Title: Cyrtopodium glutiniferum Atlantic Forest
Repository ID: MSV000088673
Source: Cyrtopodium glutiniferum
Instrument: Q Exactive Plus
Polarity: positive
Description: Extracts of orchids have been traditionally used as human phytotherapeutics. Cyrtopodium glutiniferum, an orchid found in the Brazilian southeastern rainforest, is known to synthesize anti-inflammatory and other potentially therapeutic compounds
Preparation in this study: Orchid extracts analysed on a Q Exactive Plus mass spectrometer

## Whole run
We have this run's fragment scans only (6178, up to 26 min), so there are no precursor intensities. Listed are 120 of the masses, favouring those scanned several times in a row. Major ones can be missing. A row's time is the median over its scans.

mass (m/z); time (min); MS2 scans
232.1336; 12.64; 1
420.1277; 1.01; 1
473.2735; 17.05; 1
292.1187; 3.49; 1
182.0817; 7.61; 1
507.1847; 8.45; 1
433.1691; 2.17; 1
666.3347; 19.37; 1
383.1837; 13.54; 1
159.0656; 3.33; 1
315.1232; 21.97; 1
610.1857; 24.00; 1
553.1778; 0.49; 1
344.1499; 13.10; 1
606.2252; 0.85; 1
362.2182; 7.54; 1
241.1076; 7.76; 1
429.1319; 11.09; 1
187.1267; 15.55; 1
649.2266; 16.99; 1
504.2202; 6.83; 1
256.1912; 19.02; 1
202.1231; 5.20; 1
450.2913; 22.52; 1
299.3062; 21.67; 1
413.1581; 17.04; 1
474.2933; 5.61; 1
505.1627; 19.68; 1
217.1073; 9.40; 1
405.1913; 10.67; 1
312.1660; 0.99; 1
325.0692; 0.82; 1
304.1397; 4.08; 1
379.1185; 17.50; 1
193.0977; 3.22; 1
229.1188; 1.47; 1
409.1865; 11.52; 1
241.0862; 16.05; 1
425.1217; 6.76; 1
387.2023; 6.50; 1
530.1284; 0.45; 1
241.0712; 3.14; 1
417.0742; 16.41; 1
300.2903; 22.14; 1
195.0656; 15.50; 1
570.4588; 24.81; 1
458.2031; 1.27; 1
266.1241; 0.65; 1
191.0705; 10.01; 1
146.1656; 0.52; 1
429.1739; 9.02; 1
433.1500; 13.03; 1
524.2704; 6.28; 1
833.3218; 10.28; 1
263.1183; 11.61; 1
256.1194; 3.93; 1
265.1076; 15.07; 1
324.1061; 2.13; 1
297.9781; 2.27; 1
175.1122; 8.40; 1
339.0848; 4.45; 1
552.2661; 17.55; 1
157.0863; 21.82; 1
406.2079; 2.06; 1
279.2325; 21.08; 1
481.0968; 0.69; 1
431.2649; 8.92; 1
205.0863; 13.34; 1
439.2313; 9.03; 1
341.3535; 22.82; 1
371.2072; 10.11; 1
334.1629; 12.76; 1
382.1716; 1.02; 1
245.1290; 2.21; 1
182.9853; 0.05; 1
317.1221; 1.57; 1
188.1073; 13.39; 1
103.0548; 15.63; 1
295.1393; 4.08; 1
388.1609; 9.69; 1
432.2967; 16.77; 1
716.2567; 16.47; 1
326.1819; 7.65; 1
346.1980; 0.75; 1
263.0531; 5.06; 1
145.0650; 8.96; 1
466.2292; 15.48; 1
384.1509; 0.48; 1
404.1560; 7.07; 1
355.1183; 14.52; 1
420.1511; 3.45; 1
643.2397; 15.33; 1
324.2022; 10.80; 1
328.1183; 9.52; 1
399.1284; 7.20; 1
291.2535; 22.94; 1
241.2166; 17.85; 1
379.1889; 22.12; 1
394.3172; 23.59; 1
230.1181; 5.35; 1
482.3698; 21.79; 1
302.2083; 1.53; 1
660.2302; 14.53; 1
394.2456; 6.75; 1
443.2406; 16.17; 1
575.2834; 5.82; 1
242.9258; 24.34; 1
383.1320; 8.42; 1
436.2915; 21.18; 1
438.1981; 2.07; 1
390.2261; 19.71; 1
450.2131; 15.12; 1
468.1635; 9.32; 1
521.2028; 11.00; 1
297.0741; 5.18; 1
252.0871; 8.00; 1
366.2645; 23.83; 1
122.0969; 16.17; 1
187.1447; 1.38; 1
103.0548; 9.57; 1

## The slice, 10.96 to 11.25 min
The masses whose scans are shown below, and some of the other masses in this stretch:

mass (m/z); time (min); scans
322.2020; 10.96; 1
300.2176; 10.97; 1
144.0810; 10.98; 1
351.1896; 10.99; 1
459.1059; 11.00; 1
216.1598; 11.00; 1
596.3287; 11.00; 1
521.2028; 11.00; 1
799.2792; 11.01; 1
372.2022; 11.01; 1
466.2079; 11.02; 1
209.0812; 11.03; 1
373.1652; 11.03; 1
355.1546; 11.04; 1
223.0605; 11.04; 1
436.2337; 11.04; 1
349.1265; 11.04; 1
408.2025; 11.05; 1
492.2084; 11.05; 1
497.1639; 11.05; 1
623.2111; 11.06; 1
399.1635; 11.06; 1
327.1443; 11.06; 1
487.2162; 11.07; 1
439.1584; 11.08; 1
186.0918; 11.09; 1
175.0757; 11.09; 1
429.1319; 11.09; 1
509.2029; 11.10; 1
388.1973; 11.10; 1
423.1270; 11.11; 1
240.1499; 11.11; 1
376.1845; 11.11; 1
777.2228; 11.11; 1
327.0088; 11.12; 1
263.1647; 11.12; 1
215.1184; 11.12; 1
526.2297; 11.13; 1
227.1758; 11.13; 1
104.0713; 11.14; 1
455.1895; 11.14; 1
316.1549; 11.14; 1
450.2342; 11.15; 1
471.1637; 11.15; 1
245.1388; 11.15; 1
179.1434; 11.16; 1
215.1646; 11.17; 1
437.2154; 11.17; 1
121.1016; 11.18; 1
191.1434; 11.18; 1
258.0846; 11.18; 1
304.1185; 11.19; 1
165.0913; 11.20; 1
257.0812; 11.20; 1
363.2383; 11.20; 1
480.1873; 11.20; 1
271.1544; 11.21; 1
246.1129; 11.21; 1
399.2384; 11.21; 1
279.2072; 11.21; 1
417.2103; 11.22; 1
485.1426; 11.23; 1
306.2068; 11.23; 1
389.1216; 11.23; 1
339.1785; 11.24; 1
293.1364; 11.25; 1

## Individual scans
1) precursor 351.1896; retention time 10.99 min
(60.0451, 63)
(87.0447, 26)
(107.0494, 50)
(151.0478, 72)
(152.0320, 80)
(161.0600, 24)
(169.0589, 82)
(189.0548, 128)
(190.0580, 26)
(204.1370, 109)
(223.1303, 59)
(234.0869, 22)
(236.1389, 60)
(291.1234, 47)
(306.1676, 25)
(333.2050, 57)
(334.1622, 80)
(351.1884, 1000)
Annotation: Fragments with one fitting formula: 107.0494 C7H7O+, 87.0447 C4H7O2+, 60.0451 C2H6NO+.

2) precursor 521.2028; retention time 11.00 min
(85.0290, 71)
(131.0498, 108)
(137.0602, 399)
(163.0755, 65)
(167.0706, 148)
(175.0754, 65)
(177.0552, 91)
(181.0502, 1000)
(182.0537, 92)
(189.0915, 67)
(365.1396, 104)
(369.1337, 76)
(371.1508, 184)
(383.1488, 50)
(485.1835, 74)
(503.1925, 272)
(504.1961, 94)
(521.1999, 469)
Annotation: Likely formula C26H32O11 ([M+H]+, ion C26H33O11+).
Assigned peaks:
  85.0290 C4H5O2+
  131.0498 C9H7O+
  137.0602 C8H9O2+
  163.0755 C10H11O2+
  167.0706 C9H11O3+
  175.0754 C11H11O2+
  177.0552 C10H9O3+
  181.0502 C9H9O4+
  189.0915 C12H13O2+
  371.1508 C21H23O6+ loss of C5H10O5
  485.1835 C26H29O9+ loss of 2 H2O
  503.1925 C26H31O10+ loss of H2O
  521.1999 precursor

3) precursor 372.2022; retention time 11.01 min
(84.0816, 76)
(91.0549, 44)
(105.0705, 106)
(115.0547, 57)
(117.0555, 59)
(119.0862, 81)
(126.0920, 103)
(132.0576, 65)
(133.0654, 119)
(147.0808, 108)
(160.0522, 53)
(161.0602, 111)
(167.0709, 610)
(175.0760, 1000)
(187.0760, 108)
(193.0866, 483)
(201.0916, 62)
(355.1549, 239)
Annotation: Likely formula C18H26O7 ([M+NH4]+, ion C18H30NO7+).
Assigned peaks:
  91.0549 C7H7+
  105.0705 C8H9+
  115.0547 C9H7+
  117.0555 C5H9O3+
  119.0862 C9H11+
  133.0654 C9H9O+
  147.0808 C10H11O+
  161.0602 C10H9O2+
  167.0709 C9H11O3+
  175.0760 C11H11O2+
  187.0760 C12H11O2+
  193.0866 C11H13O3+ loss of C7H17NO4
  201.0916 C13H13O2+

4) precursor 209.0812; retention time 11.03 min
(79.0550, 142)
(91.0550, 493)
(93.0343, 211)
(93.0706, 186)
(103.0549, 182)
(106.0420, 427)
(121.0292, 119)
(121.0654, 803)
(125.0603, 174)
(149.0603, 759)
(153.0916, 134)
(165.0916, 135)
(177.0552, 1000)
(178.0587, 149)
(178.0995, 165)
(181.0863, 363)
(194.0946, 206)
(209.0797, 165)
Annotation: Composition C11H13O4+; not identified further.
Assigned peaks:
  79.0550 C6H7+ loss of C5H6O4
  91.0550 C7H7+ loss of C4H6O4
  93.0343 C6H5O+ loss of C5H8O3
  93.0706 C7H9+ loss of C4H4O4
  103.0549 C8H7+ loss of C3H6O4
  106.0420 C7H6O+•
  121.0292 C7H5O2+ loss of C4H8O2
  121.0654 C8H9O+ loss of C3H4O3
  125.0603 C7H9O2+ loss of C4H4O2
  149.0603 C9H9O2+ loss of C2H4O2
  153.0916 C9H13O2+ loss of C2O2
  165.0916 C10H13O2+ loss of CO2
  177.0552 C10H9O3+ loss of CH4O
  181.0863 C10H13O3+ loss of CO
  209.0797 precursor

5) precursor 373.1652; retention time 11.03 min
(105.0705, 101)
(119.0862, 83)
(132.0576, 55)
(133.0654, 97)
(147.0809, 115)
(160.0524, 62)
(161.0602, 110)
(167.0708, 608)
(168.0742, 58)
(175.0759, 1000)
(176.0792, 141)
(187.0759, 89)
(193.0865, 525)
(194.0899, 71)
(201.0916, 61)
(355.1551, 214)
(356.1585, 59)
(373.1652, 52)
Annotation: Composition C21H25O6+; not identified further.
Assigned peaks:
  105.0705 C8H9+
  119.0862 C9H11+
  133.0654 C9H9O+
  147.0809 C10H11O+
  161.0602 C10H9O2+
  167.0708 C9H11O3+
  175.0759 C11H11O2+ loss of C10H14O4
  187.0759 C12H11O2+ loss of C9H14O4
  193.0865 C11H13O3+ loss of C10H12O3
  201.0916 C13H13O2+ loss of C8H12O4
  355.1551 C21H23O5+ loss of H2O
  373.1652 precursor

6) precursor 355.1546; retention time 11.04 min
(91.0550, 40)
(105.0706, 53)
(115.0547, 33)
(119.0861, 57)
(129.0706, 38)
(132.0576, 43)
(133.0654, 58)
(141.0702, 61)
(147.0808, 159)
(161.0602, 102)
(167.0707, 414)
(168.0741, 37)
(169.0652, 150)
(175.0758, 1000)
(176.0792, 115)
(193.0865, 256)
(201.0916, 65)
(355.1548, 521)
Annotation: Composition C21H23O5+; not identified further.
Assigned peaks:
  105.0706 C8H9+
  119.0861 C9H11+
  133.0654 C9H9O+
  141.0702 C11H9+
  147.0808 C10H11O+
  161.0602 C10H9O2+ loss of C11H14O3
  167.0707 C9H11O3+ loss of C12H12O2
  169.0652 C12H9O+ loss of C9H14O4
  175.0758 C11H11O2+ loss of C10H12O3
  193.0865 C11H13O3+ loss of C10H10O2
  201.0916 C13H13O2+ loss of C8H10O3
  355.1548 precursor

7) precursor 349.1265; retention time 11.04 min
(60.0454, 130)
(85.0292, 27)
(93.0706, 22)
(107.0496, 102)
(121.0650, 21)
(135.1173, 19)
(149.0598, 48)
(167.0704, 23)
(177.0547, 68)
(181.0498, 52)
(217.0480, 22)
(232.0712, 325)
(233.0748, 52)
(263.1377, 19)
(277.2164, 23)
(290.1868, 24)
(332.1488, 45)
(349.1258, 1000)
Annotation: Likely formula C16H22O7 ([M+Na]+, ion C16H22NaO7+).
Ranked candidates for C16H22O7 [M+Na]+:
  COc1cc(C=CCO)cc(OC)c1OC(CO)COC(C)=O (in silico), p=0.07
  COC(=O)C(C)(O)COc1c(OC)cc(C=CCO)cc1OC (in silico), p=0.03
  something else, p=0.90
Assigned peaks:
  85.0292 C4H5O2+
  93.0706 C7H9+
  107.0496 C7H7O+
  121.0650 C8H9O+
  135.1173 C10H15+
  149.0598 C9H9O2+
  167.0704 C9H11O3+ loss of C7H11NaO4
  177.0547 C10H9O3+ loss of C6H13NaO4
  181.0498 C9H9O4+ loss of C7H13NaO3
  217.0480 C10H10NaO4+ loss of C6H12O3
  232.0712 C11H13NaO4+•
  349.1258 precursor

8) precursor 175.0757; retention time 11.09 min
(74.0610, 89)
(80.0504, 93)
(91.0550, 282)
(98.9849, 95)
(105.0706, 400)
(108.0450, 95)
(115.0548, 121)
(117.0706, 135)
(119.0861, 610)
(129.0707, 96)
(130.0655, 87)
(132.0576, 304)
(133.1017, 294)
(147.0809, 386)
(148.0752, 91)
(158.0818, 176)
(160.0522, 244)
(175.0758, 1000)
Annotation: Losses from the precursor: CO to 147.0809, CH2O2 to 129.0707, C2H4O2 to 115.0548. Fragments with one fitting formula: 147.0809 C10H11O+, 130.0655 C9H8N+, 129.0707 C10H9+, 119.0861 C9H11+, 117.0706 C9H9+, 115.0548 C9H7+, 108.0450 C6H6NO+, 105.0706 C8H9+, 91.0550 C7H7+, 80.0504 C5H6N+. Commonly read as 91.0550 (benzyl or tropylium), though other structures fit.

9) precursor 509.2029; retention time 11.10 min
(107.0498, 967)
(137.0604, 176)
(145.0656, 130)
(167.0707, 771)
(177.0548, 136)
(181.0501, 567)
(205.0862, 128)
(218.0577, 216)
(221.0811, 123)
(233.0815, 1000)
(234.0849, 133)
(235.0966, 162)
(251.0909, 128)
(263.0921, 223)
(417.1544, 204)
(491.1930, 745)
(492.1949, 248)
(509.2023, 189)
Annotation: Likely formula C25H32O11 ([M+H]+, ion C25H33O11+).
Assigned peaks:
  107.0498 C7H7O+
  137.0604 C8H9O2+
  145.0656 C10H9O+
  167.0707 C9H11O3+
  177.0548 C10H9O3+
  181.0501 C9H9O4+
  205.0862 C12H13O3+
  218.0577 C12H10O4+•
  221.0811 C12H13O4+
  233.0815 C13H13O4+
  263.0921 C14H15O5+
  491.1930 C25H31O10+ loss of H2O
  509.2023 precursor

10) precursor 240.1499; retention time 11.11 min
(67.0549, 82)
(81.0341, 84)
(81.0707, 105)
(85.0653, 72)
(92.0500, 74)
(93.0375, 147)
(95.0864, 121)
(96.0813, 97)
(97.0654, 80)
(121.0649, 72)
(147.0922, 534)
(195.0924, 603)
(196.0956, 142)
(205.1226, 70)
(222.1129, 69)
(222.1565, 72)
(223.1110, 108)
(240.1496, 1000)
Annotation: Losses from the precursor: C2H7N to 195.0924. Candidate ion formulas, none certain: C15H18N3+ 0.76. The first would be C15H17N3 as [M+H]+. If C15H18N3+: assigned product ions: 195.0924 C13H11N2+, 147.0922 C9H11N2+, 96.0813 C6H10N+, 95.0864 C7H11+, 92.0500 C6H6N+, 81.0707 C6H9+, 67.0549 C5H7+.

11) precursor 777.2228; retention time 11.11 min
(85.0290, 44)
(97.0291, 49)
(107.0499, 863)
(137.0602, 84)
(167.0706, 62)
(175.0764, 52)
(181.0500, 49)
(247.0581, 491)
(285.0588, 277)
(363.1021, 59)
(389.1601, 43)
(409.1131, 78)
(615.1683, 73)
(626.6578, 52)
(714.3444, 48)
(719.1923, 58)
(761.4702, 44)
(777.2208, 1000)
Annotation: Likely formula C34H42O19 ([M+Na]+, ion C34H42NaO19+).
Assigned peaks:
  85.0290 C4H5O2+
  97.0291 C5H5O2+
  107.0499 C7H7O+
  137.0602 C8H9O2+
  167.0706 C9H11O3+
  175.0764 C11H11O2+
  181.0500 C9H9O4+
  247.0581 C11H12NaO5+
  285.0588 C10H14NaO8+
  389.1601 C19H26NaO7+
  409.1131 C17H22NaO10+
  777.2208 precursor

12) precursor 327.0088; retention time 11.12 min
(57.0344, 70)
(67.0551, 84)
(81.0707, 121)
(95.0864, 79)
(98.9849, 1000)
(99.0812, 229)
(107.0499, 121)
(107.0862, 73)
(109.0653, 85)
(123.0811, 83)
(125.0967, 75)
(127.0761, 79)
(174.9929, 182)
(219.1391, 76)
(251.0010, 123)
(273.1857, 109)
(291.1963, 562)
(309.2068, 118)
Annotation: Likely formula C9H18Cl3O4P ([M+H]+, ion C9H19Cl3O4P+).

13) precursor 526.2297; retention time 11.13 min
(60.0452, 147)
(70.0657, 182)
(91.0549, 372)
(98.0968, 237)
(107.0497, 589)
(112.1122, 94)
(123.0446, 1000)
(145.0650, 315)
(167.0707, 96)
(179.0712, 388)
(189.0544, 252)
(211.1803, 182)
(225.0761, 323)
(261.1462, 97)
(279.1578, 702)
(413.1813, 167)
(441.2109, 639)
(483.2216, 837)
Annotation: Composition C25H36NO11+; not identified further. Another ion of the same compound would help confirm this.
Assigned peaks:
  91.0549 C7H7+
  107.0497 C7H7O+
  123.0446 C7H7O2+
  145.0650 C10H9O+
  167.0707 C9H11O3+
  179.0712 C10H11O3+
  225.0761 C11H13O5+

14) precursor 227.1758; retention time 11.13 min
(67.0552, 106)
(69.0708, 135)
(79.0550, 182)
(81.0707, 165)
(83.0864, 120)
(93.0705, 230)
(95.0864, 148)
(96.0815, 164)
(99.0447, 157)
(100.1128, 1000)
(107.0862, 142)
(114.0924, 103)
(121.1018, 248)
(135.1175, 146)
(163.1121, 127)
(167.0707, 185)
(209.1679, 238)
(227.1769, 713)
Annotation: Ion formula probably C12H23N2O2+.
Assigned peaks:
  67.0552 C5H7+ loss of C7H16N2O2
  69.0708 C5H9+ loss of C7H14N2O2
  79.0550 C6H7+ loss of C6H16N2O2
  81.0707 C6H9+ loss of C6H14N2O2
  83.0864 C6H11+ loss of C6H12N2O2
  93.0705 C7H9+ loss of C5H14N2O2
  95.0864 C7H11+ loss of C5H12N2O2
  96.0815 C6H10N+ loss of C6H13NO2
  99.0447 C5H7O2+ loss of C7H16N2
  100.1128 C6H14N+ loss of C6H9NO2
  107.0862 C8H11+ loss of C4H12N2O2
  114.0924 C6H12NO+ loss of C6H11NO
  121.1018 C9H13+ loss of C3H10N2O2
  135.1175 C10H15+ loss of C2H8N2O2
  163.1121 C11H15O+
  227.1769 precursor

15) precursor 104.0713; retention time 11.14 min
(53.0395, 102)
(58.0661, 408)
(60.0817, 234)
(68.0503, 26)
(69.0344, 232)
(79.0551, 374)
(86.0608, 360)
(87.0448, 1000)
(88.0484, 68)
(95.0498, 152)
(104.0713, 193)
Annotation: Likely formula C4H9NO2 ([M+H]+, ion C4H10NO2+).
Ranked candidates for C4H9NO2 [M+H]+:
  gamma-Aminobutyric acid, NCCCC(=O)O, p=0.16
  something else, p=0.84
Assigned peaks:
  58.0661 C3H8N+ loss of CH2O2
  60.0817 C3H10N+ loss of CO2
  69.0344 C4H5O+ loss of H2O + NH3
  86.0608 C4H8NO+ loss of H2O
  87.0448 C4H7O2+ loss of NH3
  104.0713 precursor

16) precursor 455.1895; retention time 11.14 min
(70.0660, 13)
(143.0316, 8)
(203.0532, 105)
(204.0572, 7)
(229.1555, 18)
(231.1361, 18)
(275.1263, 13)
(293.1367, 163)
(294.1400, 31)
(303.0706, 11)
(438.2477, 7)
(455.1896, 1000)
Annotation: Likely formula C20H32O10 ([M+Na]+, ion C20H32NaO10+).
Assigned peaks:
  143.0316 C4H8NaO4+
  203.0532 C6H12NaO6+
  231.1361 C13H20NaO2+
  275.1263 C14H20NaO4+ loss of C6H12O6
  293.1367 C14H22NaO5+ loss of C6H10O5
  303.0706 C10H16NaO9+ loss of C10H16O
  455.1896 precursor

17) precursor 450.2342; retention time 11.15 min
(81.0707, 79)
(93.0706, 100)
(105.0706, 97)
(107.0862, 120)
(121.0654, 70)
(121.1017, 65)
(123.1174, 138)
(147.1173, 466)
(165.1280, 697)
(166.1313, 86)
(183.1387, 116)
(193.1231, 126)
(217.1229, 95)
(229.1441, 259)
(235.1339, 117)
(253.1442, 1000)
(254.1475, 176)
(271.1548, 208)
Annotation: Comes out with scan 16, and together they fit one molecule, C20H32O10, as [M+Na]+ there and [M+NH4]+ here. So this ion is probably C20H36NO10+.
Assigned peaks:
  81.0707 C6H9+
  93.0706 C7H9+
  105.0706 C8H9+
  107.0862 C8H11+
  121.0654 C8H9O+
  121.1017 C9H13+
  123.1174 C9H15+
  147.1173 C11H15+
  165.1280 C11H17O+
  183.1387 C11H19O2+
  193.1231 C12H17O2+
  217.1229 C14H17O2+
  229.1441 C12H21O4+
  235.1339 C14H19O3+
  253.1442 C14H21O4+ loss of C6H15NO6
  271.1548 C14H23O5+ loss of C6H13NO5

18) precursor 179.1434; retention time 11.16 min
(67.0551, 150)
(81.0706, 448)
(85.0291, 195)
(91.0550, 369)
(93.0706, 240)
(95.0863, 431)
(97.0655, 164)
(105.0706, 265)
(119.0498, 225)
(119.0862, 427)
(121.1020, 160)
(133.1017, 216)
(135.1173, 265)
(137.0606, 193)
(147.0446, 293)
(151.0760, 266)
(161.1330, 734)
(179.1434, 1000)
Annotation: Composition C12H19O+; not identified further. A better scan would help confirm this.
Assigned peaks:
  67.0551 C5H7+ loss of C7H12O
  81.0706 C6H9+ loss of C6H10O
  91.0550 C7H7+ loss of C5H12O
  93.0706 C7H9+ loss of C5H10O
  95.0863 C7H11+ loss of C5H8O
  97.0655 C6H9O+ loss of C6H10
  105.0706 C8H9+ loss of C4H10O
  119.0862 C9H11+ loss of C3H8O
  121.1020 C9H13+ loss of C3H6O
  133.1017 C10H13+ loss of C2H6O
  135.1173 C10H15+ loss of C2H4O
  161.1330 C12H17+ loss of H2O
  179.1434 precursor

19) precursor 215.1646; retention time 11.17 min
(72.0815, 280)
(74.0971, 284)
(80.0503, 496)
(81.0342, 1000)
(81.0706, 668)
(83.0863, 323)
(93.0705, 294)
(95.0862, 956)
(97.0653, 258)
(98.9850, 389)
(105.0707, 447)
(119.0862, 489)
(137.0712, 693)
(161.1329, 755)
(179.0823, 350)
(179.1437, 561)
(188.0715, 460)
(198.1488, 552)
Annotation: Likely formula C12H22O3 ([M+H]+, ion C12H23O3+).
Assigned peaks:
  81.0342 C5H5O+
  81.0706 C6H9+ loss of C6H14O3
  83.0863 C6H11+ loss of C6H12O3
  93.0705 C7H9+
  95.0862 C7H11+ loss of C5H12O3
  97.0653 C6H9O+ loss of C6H14O2
  105.0707 C8H9+
  119.0862 C9H11+
  161.1329 C12H17+ loss of 3 H2O
  179.1437 C12H19O+ loss of 2 H2O

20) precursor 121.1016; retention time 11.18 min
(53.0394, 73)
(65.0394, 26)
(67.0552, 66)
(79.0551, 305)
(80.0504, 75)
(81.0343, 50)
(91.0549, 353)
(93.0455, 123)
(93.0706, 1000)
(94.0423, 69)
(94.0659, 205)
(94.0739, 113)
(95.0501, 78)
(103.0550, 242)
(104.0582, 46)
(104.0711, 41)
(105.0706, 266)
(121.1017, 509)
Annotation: Composition C9H13+; not identified further.
Assigned peaks:
  53.0394 C4H5+ loss of C5H8
  67.0552 C5H7+ loss of C4H6
  79.0551 C6H7+ loss of C3H6
  91.0549 C7H7+ loss of C2H6
  93.0706 C7H9+ loss of C2H4
  105.0706 C8H9+ loss of CH4
  121.1017 precursor

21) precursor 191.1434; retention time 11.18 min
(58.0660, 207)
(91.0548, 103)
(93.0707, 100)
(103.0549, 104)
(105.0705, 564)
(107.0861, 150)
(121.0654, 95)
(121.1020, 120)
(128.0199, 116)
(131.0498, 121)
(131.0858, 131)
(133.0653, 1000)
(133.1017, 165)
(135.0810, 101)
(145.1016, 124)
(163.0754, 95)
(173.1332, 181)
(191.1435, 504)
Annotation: Composition C13H19O+; not identified further.
Assigned peaks:
  91.0548 C7H7+ loss of C6H12O
  93.0707 C7H9+ loss of C6H10O
  103.0549 C8H7+ loss of C5H12O
  105.0705 C8H9+ loss of C5H10O
  107.0861 C8H11+ loss of C5H8O
  121.0654 C8H9O+ loss of C5H10
  121.1020 C9H13+ loss of C4H6O
  131.0858 C10H11+ loss of C3H8O
  133.0653 C9H9O+ loss of C4H10
  133.1017 C10H13+ loss of C3H6O
  135.0810 C9H11O+ loss of C4H8
  145.1016 C11H13+ loss of C2H6O
  173.1332 C13H17+ loss of H2O
  191.1435 precursor

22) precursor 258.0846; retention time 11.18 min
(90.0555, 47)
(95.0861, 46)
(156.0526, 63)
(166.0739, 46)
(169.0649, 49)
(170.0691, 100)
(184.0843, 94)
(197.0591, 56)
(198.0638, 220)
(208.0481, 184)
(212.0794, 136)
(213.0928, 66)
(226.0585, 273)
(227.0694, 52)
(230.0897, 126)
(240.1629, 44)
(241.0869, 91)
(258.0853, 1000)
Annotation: Composition C15H13O4+; not identified further. The selected precursor is its M+1 isotope peak.

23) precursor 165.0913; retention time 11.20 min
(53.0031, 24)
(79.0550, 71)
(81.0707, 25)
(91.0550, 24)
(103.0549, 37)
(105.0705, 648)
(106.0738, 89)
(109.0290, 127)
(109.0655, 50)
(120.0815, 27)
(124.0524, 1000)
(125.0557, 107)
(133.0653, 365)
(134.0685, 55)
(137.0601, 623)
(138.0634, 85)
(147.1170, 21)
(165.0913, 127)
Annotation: Likely formula C10H12O2 ([M+H]+, ion C10H13O2+).
Assigned peaks:
  79.0550 C6H7+ loss of C4H6O2
  105.0705 C8H9+ loss of C2H4O2
  109.0290 C6H5O2+ loss of C4H8
  109.0655 C7H9O+ loss of C3H4O
  124.0524 C7H8O2+•
  133.0653 C9H9O+ loss of CH4O
  137.0601 C8H9O2+ loss of C2H4
  165.0913 precursor

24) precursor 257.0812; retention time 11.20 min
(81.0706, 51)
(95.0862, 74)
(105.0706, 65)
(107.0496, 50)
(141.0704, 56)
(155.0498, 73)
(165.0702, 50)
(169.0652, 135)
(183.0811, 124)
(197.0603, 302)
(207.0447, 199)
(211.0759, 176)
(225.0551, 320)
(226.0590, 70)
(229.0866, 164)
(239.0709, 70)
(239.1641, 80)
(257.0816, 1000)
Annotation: Likely formula C15H12O4 ([M+H]+, ion C15H13O4+).
Assigned peaks:
  105.0706 C8H9+ loss of C7H4O4
  107.0496 C7H7O+ loss of C8H6O3
  141.0704 C11H9+ loss of C4H4O4
  155.0498 C11H7O+ loss of C4H6O3
  165.0702 C13H9+ loss of C2H4O4
  169.0652 C12H9O+ loss of C3H4O3
  183.0811 C13H11O+ loss of C2H2O3
  197.0603 C13H9O2+ loss of C2H4O2
  211.0759 C14H11O2+ loss of CH2O2
  225.0551 C14H9O3+ loss of CH4O
  229.0866 C14H13O3+ loss of CO
  239.0709 C15H11O3+ loss of H2O
  257.0816 precursor

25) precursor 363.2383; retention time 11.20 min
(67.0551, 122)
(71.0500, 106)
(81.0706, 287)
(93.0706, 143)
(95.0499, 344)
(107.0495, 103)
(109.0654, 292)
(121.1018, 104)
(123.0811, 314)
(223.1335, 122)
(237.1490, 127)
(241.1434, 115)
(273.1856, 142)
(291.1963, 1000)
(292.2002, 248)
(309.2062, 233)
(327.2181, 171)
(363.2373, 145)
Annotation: Likely formula C18H34O7 ([M+H]+, ion C18H35O7+).
Assigned peaks:
  67.0551 C5H7+
  71.0500 C4H7O+
  81.0706 C6H9+
  93.0706 C7H9+
  95.0499 C6H7O+
  107.0495 C7H7O+
  109.0654 C7H9O+
  121.1018 C9H13+
  123.0811 C8H11O+
  273.1856 C18H25O2+
  291.1963 C18H27O3+
  327.2181 C18H31O5+ loss of 2 H2O
  363.2373 precursor

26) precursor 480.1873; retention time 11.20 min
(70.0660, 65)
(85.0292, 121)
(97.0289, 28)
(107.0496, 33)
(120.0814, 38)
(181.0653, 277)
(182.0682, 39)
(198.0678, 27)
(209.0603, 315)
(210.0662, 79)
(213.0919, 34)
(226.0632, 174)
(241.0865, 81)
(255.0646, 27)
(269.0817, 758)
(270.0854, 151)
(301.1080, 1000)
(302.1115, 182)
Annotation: Likely formula C23H26O10 ([M+NH4]+, ion C23H30NO10+).
Assigned peaks:
  85.0292 C4H5O2+
  181.0653 C13H9O+
  209.0603 C14H9O2+
  226.0632 C14H10O3+•
  241.0865 C15H13O3+
  269.0817 C16H13O4+
  301.1080 C17H17O5+ loss of C6H13NO5

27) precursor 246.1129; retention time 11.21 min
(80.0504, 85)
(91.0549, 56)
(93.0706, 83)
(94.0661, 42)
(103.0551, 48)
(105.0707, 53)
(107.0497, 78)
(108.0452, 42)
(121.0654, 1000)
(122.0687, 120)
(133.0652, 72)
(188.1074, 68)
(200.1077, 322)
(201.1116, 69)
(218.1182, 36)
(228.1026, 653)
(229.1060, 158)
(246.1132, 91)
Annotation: Composition C14H16NO3+; not identified further.
Assigned peaks:
  80.0504 C5H6N+ loss of C9H10O3
  91.0549 C7H7+ loss of C7H9NO3
  93.0706 C7H9+ loss of C7H7NO3
  94.0661 C6H8N+ loss of C8H8O3
  103.0551 C8H7+ loss of C6H9NO3
  105.0707 C8H9+ loss of C6H7NO3
  107.0497 C7H7O+ loss of C7H9NO2
  108.0452 C6H6NO+ loss of C8H10O2
  121.0654 C8H9O+ loss of C6H7NO2
  133.0652 C9H9O+ loss of C5H7NO2
  188.1074 C12H14NO+ loss of C2H2O2
  200.1077 C13H14NO+ loss of CH2O2
  228.1026 C14H14NO2+ loss of H2O
  246.1132 precursor

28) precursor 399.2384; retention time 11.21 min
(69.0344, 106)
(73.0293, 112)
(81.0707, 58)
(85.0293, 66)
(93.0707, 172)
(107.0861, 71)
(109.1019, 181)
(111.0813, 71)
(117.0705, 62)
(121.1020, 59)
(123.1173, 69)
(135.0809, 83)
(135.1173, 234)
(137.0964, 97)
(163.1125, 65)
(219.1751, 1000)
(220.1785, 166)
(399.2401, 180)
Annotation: Likely formula C21H34O7 ([M+H]+, ion C21H35O7+). Class: Prenol lipids.
Assigned peaks:
  69.0344 C4H5O+
  73.0293 C3H5O2+
  81.0707 C6H9+
  85.0293 C4H5O2+
  93.0707 C7H9+
  107.0861 C8H11+
  109.1019 C8H13+
  111.0813 C7H11O+
  117.0705 C9H9+
  121.1020 C9H13+
  123.1173 C9H15+
  135.0809 C9H11O+
  135.1173 C10H15+
  137.0964 C9H13O+
  163.1125 C11H15O+
  219.1751 C15H23O+ loss of C6H12O6
  399.2401 precursor

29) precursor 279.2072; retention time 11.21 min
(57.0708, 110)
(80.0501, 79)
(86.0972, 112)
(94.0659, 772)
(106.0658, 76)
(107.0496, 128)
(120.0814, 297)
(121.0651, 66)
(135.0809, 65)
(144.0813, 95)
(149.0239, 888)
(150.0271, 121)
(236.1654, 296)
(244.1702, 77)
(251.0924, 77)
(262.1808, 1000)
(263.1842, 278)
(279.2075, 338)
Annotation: Composition C16H27N2O2+; not identified further.
Assigned peaks:
  57.0708 C4H9+
  80.0501 C5H6N+ loss of C11H21NO2
  86.0972 C5H12N+ loss of C11H15NO2
  94.0659 C6H8N+ loss of C10H19NO2
  106.0658 C7H8N+ loss of C9H19NO2
  107.0496 C7H7O+ loss of C9H20N2O
  120.0814 C8H10N+ loss of C8H17NO2
  121.0651 C8H9O+ loss of C8H18N2O
  135.0809 C9H11O+ loss of C7H16N2O
  144.0813 C10H10N+
  236.1654 C14H22NO2+ loss of C2H5N
  244.1702 C16H22NO+ loss of H2O + NH3
  262.1808 C16H24NO2+ loss of NH3
  279.2075 precursor

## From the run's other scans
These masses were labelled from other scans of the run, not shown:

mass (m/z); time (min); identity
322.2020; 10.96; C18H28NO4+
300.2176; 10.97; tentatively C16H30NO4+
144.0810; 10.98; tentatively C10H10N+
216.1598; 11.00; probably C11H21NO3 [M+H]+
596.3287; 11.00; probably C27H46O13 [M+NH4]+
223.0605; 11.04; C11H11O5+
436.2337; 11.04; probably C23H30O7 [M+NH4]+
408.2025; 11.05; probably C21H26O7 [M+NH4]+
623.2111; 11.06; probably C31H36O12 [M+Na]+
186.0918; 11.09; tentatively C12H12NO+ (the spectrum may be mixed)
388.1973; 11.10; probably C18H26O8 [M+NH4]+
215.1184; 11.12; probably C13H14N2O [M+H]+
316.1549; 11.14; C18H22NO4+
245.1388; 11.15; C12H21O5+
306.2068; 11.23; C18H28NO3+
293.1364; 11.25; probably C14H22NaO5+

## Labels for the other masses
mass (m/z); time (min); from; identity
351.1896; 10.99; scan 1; no label
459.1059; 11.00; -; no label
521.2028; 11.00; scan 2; probably C26H32O11 [M+H]+
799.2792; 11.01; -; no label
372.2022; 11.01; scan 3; probably C18H26O7 [M+NH4]+
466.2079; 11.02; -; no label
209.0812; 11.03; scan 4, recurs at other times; C11H13O4+ (perhaps background, or a peak's tail)
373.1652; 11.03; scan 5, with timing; probably [M+H-H2O]+ of the molecule that gives 408.2025 (C21H26O7)
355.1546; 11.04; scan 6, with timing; probably [M+H-2H2O]+ of the molecule that gives 408.2025 (C21H26O7)
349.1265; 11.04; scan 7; probably C16H22O7 [M+Na]+
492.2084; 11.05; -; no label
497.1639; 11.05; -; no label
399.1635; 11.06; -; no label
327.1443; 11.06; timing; probably [M+H]+ of the molecule that gives 349.1265 (C16H22O7)
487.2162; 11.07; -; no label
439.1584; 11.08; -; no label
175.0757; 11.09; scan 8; no label
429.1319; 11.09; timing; probably [M+K]+ of the molecule that gives 408.2025 (C21H26O7)
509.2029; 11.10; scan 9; probably C25H32O11 [M+H]+
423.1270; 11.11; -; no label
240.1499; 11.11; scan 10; no label
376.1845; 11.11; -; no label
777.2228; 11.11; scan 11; probably C34H42O19 [M+Na]+
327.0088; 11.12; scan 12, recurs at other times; probably C9H18Cl3O4P [M+H]+ (perhaps background, or a peak's tail)
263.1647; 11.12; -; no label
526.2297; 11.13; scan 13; probably C25H36NO11+
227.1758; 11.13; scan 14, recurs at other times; tentatively C12H23N2O2+ (perhaps background, or a peak's tail)
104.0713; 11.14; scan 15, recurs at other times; probably C4H9NO2 [M+H]+ (perhaps background, or a peak's tail)
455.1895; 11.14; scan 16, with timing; probably [M+Na]+ of the molecule that gives 450.2342 (C20H32O10)
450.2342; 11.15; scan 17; probably C20H32O10 [M+NH4]+
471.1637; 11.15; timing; probably [M+K]+ of the molecule that gives 450.2342 (C20H32O10)
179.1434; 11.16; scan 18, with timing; probably [M+H-2H2O]+ of the molecule that gives 215.1646 (C12H22O3)
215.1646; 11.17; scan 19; probably C12H22O3 [M+H]+
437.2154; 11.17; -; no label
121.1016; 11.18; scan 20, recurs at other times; C9H13+ (perhaps background, or a peak's tail)
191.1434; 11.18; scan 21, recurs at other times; C13H19O+ (perhaps background, or a peak's tail)
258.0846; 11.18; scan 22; perhaps an isotope peak of C15H13O4+
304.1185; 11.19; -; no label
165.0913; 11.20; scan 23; probably C10H12O2 [M+H]+
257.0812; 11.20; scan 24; probably C15H12O4 [M+H]+
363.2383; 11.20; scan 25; probably C18H34O7 [M+H]+
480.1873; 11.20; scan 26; probably C23H26O10 [M+NH4]+
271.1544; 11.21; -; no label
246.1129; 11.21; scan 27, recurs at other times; C14H16NO3+ (perhaps background, or a peak's tail)
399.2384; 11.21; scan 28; probably C21H34O7 [M+H]+
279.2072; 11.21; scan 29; C16H27N2O2+
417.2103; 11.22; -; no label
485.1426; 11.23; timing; probably [M+Na]+ of the molecule that gives 480.1873 (C23H26O10)
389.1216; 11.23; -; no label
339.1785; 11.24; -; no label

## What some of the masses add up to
- At 11.04 min, 2 masses probably come from one molecule, C16H22O7: 349.1265 [M+Na]+ and 327.1443 [M+H]+.
- At 11.05 min, 4 masses probably come from one molecule, C21H26O7: 408.2025 [M+NH4]+, 429.1319 [M+K]+, 373.1652 [M+H-H2O]+ and 355.1546 [M+H-2H2O]+.
- At 11.15 min, 3 masses probably come from one molecule, C20H32O10: 450.2342 [M+NH4]+, 455.1895 [M+Na]+ and 471.1637 [M+K]+.
- At 11.17 min, 2 masses probably come from one molecule, C12H22O3: 215.1646 [M+H]+ and 179.1434 [M+H-2H2O]+.
- At 11.20 min, 2 masses probably come from one molecule, C23H26O10: 480.1873 [M+NH4]+ and 485.1426 [M+Na]+.